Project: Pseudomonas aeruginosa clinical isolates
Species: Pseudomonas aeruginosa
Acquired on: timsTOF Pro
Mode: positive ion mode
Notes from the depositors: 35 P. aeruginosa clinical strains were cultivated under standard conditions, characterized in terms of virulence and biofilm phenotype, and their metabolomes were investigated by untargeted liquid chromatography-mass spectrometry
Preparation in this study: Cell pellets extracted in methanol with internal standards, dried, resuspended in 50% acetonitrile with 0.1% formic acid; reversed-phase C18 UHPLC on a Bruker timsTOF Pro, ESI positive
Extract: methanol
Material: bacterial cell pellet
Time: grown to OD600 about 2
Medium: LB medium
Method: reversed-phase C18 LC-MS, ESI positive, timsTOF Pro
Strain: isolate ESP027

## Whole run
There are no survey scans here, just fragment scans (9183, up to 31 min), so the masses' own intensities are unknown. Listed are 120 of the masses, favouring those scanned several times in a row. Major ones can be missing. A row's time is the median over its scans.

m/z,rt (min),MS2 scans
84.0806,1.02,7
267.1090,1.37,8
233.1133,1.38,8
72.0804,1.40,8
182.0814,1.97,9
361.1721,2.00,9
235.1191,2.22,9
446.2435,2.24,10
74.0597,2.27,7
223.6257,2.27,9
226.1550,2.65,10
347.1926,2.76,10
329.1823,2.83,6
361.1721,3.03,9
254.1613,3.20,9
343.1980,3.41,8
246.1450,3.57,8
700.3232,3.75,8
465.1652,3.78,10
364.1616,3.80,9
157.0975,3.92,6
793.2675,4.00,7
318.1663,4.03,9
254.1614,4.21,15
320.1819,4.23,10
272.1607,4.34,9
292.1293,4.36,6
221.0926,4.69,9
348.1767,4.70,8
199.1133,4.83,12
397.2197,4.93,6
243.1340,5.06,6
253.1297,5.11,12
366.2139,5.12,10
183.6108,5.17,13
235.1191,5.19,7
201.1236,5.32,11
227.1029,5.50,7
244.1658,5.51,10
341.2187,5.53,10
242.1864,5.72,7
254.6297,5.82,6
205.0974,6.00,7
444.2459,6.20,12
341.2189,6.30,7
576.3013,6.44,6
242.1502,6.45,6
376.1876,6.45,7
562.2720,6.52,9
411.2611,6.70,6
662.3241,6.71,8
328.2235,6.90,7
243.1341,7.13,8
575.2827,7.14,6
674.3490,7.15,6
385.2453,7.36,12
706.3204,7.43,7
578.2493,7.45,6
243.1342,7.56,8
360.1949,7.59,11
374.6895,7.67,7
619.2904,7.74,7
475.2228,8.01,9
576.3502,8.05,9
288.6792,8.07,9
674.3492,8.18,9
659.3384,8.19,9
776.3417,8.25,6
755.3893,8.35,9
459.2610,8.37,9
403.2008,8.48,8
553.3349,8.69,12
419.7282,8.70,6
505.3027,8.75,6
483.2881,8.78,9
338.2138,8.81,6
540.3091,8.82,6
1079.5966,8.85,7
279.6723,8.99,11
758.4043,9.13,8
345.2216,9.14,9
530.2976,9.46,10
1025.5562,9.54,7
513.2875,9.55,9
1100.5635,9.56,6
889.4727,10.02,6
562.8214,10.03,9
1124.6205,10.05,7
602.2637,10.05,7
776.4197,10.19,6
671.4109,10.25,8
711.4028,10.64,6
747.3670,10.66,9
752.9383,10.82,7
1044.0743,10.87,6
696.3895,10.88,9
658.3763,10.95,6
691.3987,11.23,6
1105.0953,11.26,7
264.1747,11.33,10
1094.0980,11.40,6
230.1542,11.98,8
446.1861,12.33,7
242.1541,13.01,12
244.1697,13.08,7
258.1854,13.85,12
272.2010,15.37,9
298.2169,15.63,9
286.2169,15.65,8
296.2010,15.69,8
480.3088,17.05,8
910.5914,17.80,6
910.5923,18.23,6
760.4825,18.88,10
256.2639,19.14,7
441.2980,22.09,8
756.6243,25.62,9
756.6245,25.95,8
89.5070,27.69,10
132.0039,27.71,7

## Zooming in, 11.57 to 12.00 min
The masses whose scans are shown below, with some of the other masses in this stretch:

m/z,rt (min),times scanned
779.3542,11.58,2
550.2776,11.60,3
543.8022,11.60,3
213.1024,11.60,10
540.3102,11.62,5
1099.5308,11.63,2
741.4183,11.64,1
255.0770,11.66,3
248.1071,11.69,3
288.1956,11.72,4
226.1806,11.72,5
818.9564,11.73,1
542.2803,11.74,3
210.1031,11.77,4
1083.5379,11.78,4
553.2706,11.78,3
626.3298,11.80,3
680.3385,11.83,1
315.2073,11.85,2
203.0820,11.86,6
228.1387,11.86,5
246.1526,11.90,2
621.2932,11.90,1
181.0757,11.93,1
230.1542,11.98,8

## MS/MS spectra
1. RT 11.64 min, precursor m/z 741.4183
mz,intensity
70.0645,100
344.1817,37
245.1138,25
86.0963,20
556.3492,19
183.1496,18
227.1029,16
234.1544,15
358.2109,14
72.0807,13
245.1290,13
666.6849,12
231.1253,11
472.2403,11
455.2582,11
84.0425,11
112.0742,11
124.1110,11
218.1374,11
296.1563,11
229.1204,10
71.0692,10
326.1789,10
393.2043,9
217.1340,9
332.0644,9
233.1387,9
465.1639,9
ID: Low-mass fragments fit 86.0963 C5H12N+, 72.0807 C4H10N+. Possible markers: 86.0963 (leucine or isoleucine immonium). No confident formula. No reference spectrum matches.

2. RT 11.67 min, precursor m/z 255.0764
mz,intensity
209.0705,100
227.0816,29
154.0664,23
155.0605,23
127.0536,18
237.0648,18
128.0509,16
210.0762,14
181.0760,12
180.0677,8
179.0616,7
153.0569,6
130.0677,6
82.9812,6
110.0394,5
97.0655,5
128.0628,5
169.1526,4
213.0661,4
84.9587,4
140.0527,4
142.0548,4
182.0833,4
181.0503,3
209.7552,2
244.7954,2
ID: Likely formula C14H10N2O3 ([M+H]+, ion C14H11N2O3+).
Peaks: 227.0816 C13H11N2O2+ (loss of CO); 213.0661 C12H9N2O2+ (loss of C2H2O); 209.0705 C13H9N2O+ (loss of CH2O2); 181.0760 C12H9N2+ (loss of C2H2O3); 179.0616 C12H7N2+ (loss of C2H4O3); 155.0605 C10H7N2+; 127.0536 C10H7+

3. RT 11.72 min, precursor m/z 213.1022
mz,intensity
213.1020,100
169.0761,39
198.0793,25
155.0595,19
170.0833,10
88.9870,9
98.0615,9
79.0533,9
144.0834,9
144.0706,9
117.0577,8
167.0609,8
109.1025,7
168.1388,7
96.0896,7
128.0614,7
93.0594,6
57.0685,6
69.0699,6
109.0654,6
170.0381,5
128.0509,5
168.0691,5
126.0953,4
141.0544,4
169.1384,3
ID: Likely formula C13H12N2O ([M+H]+, ion C13H13N2O+).
Chance of each structure for C13H12N2O [M+H]+: Harmine, COc1ccc2c(c1)[nH]c1c(C)nccc12: 26%; 6-Methoxyharman, COc1ccc2[nH]c3c(C)nccc3c2c1: 16%; not listed: 58%
Peaks: 213.1020 C13H13N2O+ precursor; 198.0793 C12H10N2O+•; 170.0833 C11H10N2+•; 169.0761 C11H9N2+ (loss of C2H4O); 168.0691 C11H8N2+•; 167.0609 C11H7N2+ (loss of C2H6O); 128.0614 C10H8+•; 117.0577 C8H7N+•; 109.0654 C7H9O+; 69.0699 C5H9+

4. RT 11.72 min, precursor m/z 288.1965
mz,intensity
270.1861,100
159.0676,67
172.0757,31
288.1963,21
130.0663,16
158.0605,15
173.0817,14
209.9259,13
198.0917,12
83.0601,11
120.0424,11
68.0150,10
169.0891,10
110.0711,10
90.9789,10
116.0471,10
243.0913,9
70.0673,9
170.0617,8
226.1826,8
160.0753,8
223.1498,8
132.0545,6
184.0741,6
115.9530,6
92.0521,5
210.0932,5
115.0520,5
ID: The ion is C18H26NO2+. Likely class: Quinolines and derivatives.
Peaks: 288.1963 C18H26NO2+ precursor; 270.1861 C18H24NO+ (loss of H2O); 172.0757 C11H10NO+; 169.0891 C12H11N+•; 160.0753 C10H10NO+; 159.0676 C10H9NO+•; 158.0605 C10H8NO+; 130.0663 C9H8N+

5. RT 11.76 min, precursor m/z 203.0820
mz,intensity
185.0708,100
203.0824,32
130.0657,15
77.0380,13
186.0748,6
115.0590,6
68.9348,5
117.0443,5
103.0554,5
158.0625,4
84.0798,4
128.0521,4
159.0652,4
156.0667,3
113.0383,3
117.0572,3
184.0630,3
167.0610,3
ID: Vasicinone, O=c1c2ccccc2nc2n1CCC2O or a close isomer (C11H10N2O2, [M+H]+). Likely class: Diazanaphthalenes.
Chance of each structure for C11H10N2O2 [M+H]+: Vasicinone, O=c1c2ccccc2nc2n1CCC2O: 43%; not listed: 57%
Peaks: 203.0824 C11H11N2O2+ precursor; 185.0708 C11H9N2O+ (loss of H2O); 130.0657 C9H8N+ (loss of C2H3NO2); 117.0443 C7H5N2+ (loss of C4H6O2); 77.0380 C6H5+

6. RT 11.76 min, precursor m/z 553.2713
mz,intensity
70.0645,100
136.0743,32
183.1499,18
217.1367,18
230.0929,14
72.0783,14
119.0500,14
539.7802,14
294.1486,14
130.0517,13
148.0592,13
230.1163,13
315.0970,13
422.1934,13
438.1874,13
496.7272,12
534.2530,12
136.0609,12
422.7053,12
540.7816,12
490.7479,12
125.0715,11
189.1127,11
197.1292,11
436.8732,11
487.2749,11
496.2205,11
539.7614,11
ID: Low-mass fragments fit 125.0715 C6H9N2O+. No confident formula. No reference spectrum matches.

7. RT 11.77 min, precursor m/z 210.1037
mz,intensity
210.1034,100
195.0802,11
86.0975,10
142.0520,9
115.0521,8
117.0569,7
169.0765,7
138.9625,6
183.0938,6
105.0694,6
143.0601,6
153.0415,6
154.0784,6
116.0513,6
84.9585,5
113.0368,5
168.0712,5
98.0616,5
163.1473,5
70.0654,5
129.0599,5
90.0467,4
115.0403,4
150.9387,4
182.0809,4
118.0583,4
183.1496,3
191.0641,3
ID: Best ion formula, uncertain: C13H12N3+. A better scan would help confirm this.

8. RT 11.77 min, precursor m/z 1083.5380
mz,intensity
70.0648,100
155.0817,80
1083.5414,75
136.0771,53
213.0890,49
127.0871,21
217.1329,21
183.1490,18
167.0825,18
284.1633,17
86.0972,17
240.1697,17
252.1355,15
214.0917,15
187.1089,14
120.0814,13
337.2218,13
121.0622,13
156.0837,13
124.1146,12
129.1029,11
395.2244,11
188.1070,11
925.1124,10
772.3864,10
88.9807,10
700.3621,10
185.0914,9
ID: Low-mass fragments fit 155.0817 C7H11N2O2+, 129.1029 C6H13N2O+, 127.0871 C6H11N2O+, 120.0814 C8H10N+, 86.0972 C5H12N+, 70.0648 C4H8N+. Possible markers: 86.0972 (leucine or isoleucine immonium), 70.0648 (proline immonium). No confident formula. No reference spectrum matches.

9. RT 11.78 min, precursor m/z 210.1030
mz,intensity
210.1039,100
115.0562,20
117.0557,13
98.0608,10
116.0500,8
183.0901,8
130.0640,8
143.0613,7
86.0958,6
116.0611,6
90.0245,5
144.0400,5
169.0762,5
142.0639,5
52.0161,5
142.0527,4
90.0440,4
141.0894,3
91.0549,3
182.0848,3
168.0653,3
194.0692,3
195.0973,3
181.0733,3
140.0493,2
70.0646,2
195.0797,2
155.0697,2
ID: The ion is C13H12N3+. A better scan would help confirm this.

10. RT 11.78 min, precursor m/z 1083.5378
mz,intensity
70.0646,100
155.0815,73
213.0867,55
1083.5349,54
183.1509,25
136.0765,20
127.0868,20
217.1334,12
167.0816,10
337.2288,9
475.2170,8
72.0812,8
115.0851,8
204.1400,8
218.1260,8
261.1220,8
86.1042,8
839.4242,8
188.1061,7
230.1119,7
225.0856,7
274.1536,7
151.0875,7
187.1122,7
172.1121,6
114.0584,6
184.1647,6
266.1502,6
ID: Low-mass fragments fit 172.1121 C12H14N+, 167.0816 C8H11N2O2+, 155.0815 C7H11N2O2+, 136.0765 C8H10NO+, 127.0868 C6H11N2O+, 72.0812 C4H10N+, 70.0646 C4H8N+. Possible markers: 136.0765 (tyrosine immonium), 70.0646 (proline immonium). No confident formula. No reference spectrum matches.

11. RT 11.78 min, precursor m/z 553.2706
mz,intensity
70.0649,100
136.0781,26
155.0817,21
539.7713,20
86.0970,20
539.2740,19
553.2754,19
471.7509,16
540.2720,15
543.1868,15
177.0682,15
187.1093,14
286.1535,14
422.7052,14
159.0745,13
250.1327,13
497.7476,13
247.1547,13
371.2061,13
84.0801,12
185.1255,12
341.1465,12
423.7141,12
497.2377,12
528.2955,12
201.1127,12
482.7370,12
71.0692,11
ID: Low-mass fragments fit 155.0817 C7H11N2O2+, 86.0970 C5H12N+, 70.0649 C4H8N+. Possible markers: 86.0970 (leucine or isoleucine immonium), 70.0649 (proline immonium). No confident formula. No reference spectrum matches.

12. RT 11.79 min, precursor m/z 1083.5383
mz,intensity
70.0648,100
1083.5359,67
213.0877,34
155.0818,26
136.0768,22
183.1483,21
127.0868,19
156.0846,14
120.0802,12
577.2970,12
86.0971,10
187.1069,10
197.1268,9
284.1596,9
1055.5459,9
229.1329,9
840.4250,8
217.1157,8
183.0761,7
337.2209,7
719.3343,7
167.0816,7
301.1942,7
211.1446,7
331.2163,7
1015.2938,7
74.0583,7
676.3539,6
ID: Low-mass fragments fit 167.0816 C8H11N2O2+, 155.0818 C7H11N2O2+, 127.0868 C6H11N2O+, 86.0971 C5H12N+, 70.0648 C4H8N+. Possible markers: 70.0648 (proline immonium). No confident formula. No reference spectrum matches.

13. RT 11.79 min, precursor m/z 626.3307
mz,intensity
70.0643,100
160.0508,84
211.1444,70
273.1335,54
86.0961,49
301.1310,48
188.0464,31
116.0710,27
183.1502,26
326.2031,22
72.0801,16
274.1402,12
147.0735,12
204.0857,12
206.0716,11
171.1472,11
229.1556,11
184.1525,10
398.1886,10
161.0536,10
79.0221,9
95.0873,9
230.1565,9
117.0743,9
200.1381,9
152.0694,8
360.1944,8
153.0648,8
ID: Likely formula C31H43N7O7 ([M+H]+, ion C31H44N7O7+). A better scan would help confirm this.
Peaks: 360.1944 C20H22N7+; 326.2031 C11H28N5O6+; 274.1402 C11H20N3O5+; 273.1335 C13H21O6+; 229.1556 C11H21N2O3+; 211.1444 C11H19N2O2+; 206.0716 C13H8N3+; 188.0464 C9H6N3O2+; 183.1502 C10H19N2O+; 160.0508 C8H6N3O+; 116.0710 C5H10NO2+; 86.0961 C5H12N+; 72.0801 C4H10N+; 70.0643 C4H8N+

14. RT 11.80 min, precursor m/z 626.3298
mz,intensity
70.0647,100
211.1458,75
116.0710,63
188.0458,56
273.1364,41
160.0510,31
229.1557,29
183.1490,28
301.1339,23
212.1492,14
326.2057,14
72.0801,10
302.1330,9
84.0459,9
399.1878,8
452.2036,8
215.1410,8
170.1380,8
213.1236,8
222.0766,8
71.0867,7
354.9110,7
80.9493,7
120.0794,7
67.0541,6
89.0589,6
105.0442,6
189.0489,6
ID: Low-mass fragments fit 116.0710 C5H10NO2+, 70.0647 C4H8N+, 67.0541 C5H7+. Possible markers: 70.0647 (proline immonium). No confident formula. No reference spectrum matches.

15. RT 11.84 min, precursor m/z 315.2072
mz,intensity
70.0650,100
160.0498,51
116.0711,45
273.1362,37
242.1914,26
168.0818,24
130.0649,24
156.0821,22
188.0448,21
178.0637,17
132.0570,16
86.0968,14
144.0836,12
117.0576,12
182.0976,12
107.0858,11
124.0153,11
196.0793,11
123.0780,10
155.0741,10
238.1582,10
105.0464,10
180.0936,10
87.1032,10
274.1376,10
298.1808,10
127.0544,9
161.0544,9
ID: Best ion formula, uncertain: C19H27N2O2+.
Peaks: 298.1808 C19H24NO2+ (loss of NH3); 242.1914 C17H24N+ (loss of C2H3NO2); 182.0976 C13H12N+; 180.0936 C14H12+•; 168.0818 C12H10N+; 155.0741 C11H9N+•; 132.0570 C9H8O+•; 130.0649 C9H8N+; 127.0544 C10H7+; 117.0576 C8H7N+•; 116.0711 C5H10NO2+; 107.0858 C8H11+; 86.0968 C5H12N+; 70.0650 C4H8N+

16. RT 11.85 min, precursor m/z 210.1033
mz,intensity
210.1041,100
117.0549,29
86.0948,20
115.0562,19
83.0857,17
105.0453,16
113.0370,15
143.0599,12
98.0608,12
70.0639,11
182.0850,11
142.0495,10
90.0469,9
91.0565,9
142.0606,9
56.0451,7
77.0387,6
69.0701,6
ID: Best ion formula, uncertain: C13H12N3+. A better scan would help confirm this.

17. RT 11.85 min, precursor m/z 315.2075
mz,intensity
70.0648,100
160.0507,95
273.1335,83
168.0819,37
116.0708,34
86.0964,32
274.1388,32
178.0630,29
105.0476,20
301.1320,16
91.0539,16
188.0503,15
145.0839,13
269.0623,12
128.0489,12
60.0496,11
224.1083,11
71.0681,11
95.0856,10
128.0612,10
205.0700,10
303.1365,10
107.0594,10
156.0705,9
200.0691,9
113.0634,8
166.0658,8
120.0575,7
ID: Low-mass fragments fit 116.0708 C5H10NO2+, 95.0856 C7H11+, 91.0539 C7H7+, 86.0964 C5H12N+, 70.0648 C4H8N+. Possible markers: 91.0539 (benzyl or tropylium), 86.0964 (leucine or isoleucine immonium), 70.0648 (proline immonium). No confident formula. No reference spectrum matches.

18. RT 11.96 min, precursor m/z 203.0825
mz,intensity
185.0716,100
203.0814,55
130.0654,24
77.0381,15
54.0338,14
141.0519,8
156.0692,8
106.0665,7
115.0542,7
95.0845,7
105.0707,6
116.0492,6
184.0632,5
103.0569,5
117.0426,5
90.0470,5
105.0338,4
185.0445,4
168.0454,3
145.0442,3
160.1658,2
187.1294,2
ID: Level 3: C11H10N2O2 | [M+H]+ | Vasicinone or isomer | O=c1c2ccccc2nc2n1CCC2O. (Organoheterocyclic compounds > Diazanaphthalenes).
Peaks: 203.0814 C11H11N2O2+ precursor; 185.0716 C11H9N2O+ (loss of H2O); 130.0654 C9H8N+ (loss of C2H3NO2); 116.0492 C8H6N+ (loss of C3H5NO2); 115.0542 C9H7+ (loss of C2H4N2O2); 105.0338 C7H5O+ (loss of C4H6N2O); 77.0381 C6H5+; 54.0338 C3H4N+

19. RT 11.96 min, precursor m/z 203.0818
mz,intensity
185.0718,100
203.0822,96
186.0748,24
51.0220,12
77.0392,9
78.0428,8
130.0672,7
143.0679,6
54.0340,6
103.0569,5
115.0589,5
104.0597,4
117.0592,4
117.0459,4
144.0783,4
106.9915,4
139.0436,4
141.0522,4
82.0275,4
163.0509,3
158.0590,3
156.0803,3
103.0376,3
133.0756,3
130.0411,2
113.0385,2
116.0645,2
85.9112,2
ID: Likely Vasicinone, O=c1c2ccccc2nc2n1CCC2O (C11H10N2O2, [M+H]+). Likely class: Diazanaphthalenes. A better scan would help confirm this.
Chance of each structure for C11H10N2O2 [M+H]+: Vasicinone, O=c1c2ccccc2nc2n1CCC2O: 82%; not listed: 18%
Peaks: 203.0822 C11H11N2O2+ precursor; 185.0718 C11H9N2O+ (loss of H2O); 77.0392 C6H5+ phenyl; 54.0340 C3H4N+

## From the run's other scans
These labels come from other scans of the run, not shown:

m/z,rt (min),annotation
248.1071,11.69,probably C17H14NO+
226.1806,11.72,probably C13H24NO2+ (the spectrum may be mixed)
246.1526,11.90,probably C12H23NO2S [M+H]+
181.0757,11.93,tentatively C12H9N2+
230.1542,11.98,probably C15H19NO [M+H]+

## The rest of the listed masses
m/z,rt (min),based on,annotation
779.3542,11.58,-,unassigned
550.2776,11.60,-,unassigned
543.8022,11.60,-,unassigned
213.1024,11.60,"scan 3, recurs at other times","probably C13H12N2O [M+H]+ (perhaps background, or a peak's tail)"
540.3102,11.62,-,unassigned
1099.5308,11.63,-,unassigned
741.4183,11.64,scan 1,unassigned
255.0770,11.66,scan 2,probably C14H10N2O3 [M+H]+
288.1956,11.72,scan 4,C18H26NO2+
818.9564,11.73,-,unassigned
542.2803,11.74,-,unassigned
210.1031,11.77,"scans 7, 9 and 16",tentatively C13H12N3+
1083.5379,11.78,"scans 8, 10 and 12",unassigned
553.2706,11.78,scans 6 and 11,unassigned
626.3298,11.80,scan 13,probably C31H43N7O7 [M+H]+
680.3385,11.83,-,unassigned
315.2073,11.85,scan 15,tentatively C19H27N2O2+
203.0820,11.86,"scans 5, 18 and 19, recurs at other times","Vasicinone or an isomer, C11H10N2O2 [M+H]+ (perhaps background, or a peak's tail)"
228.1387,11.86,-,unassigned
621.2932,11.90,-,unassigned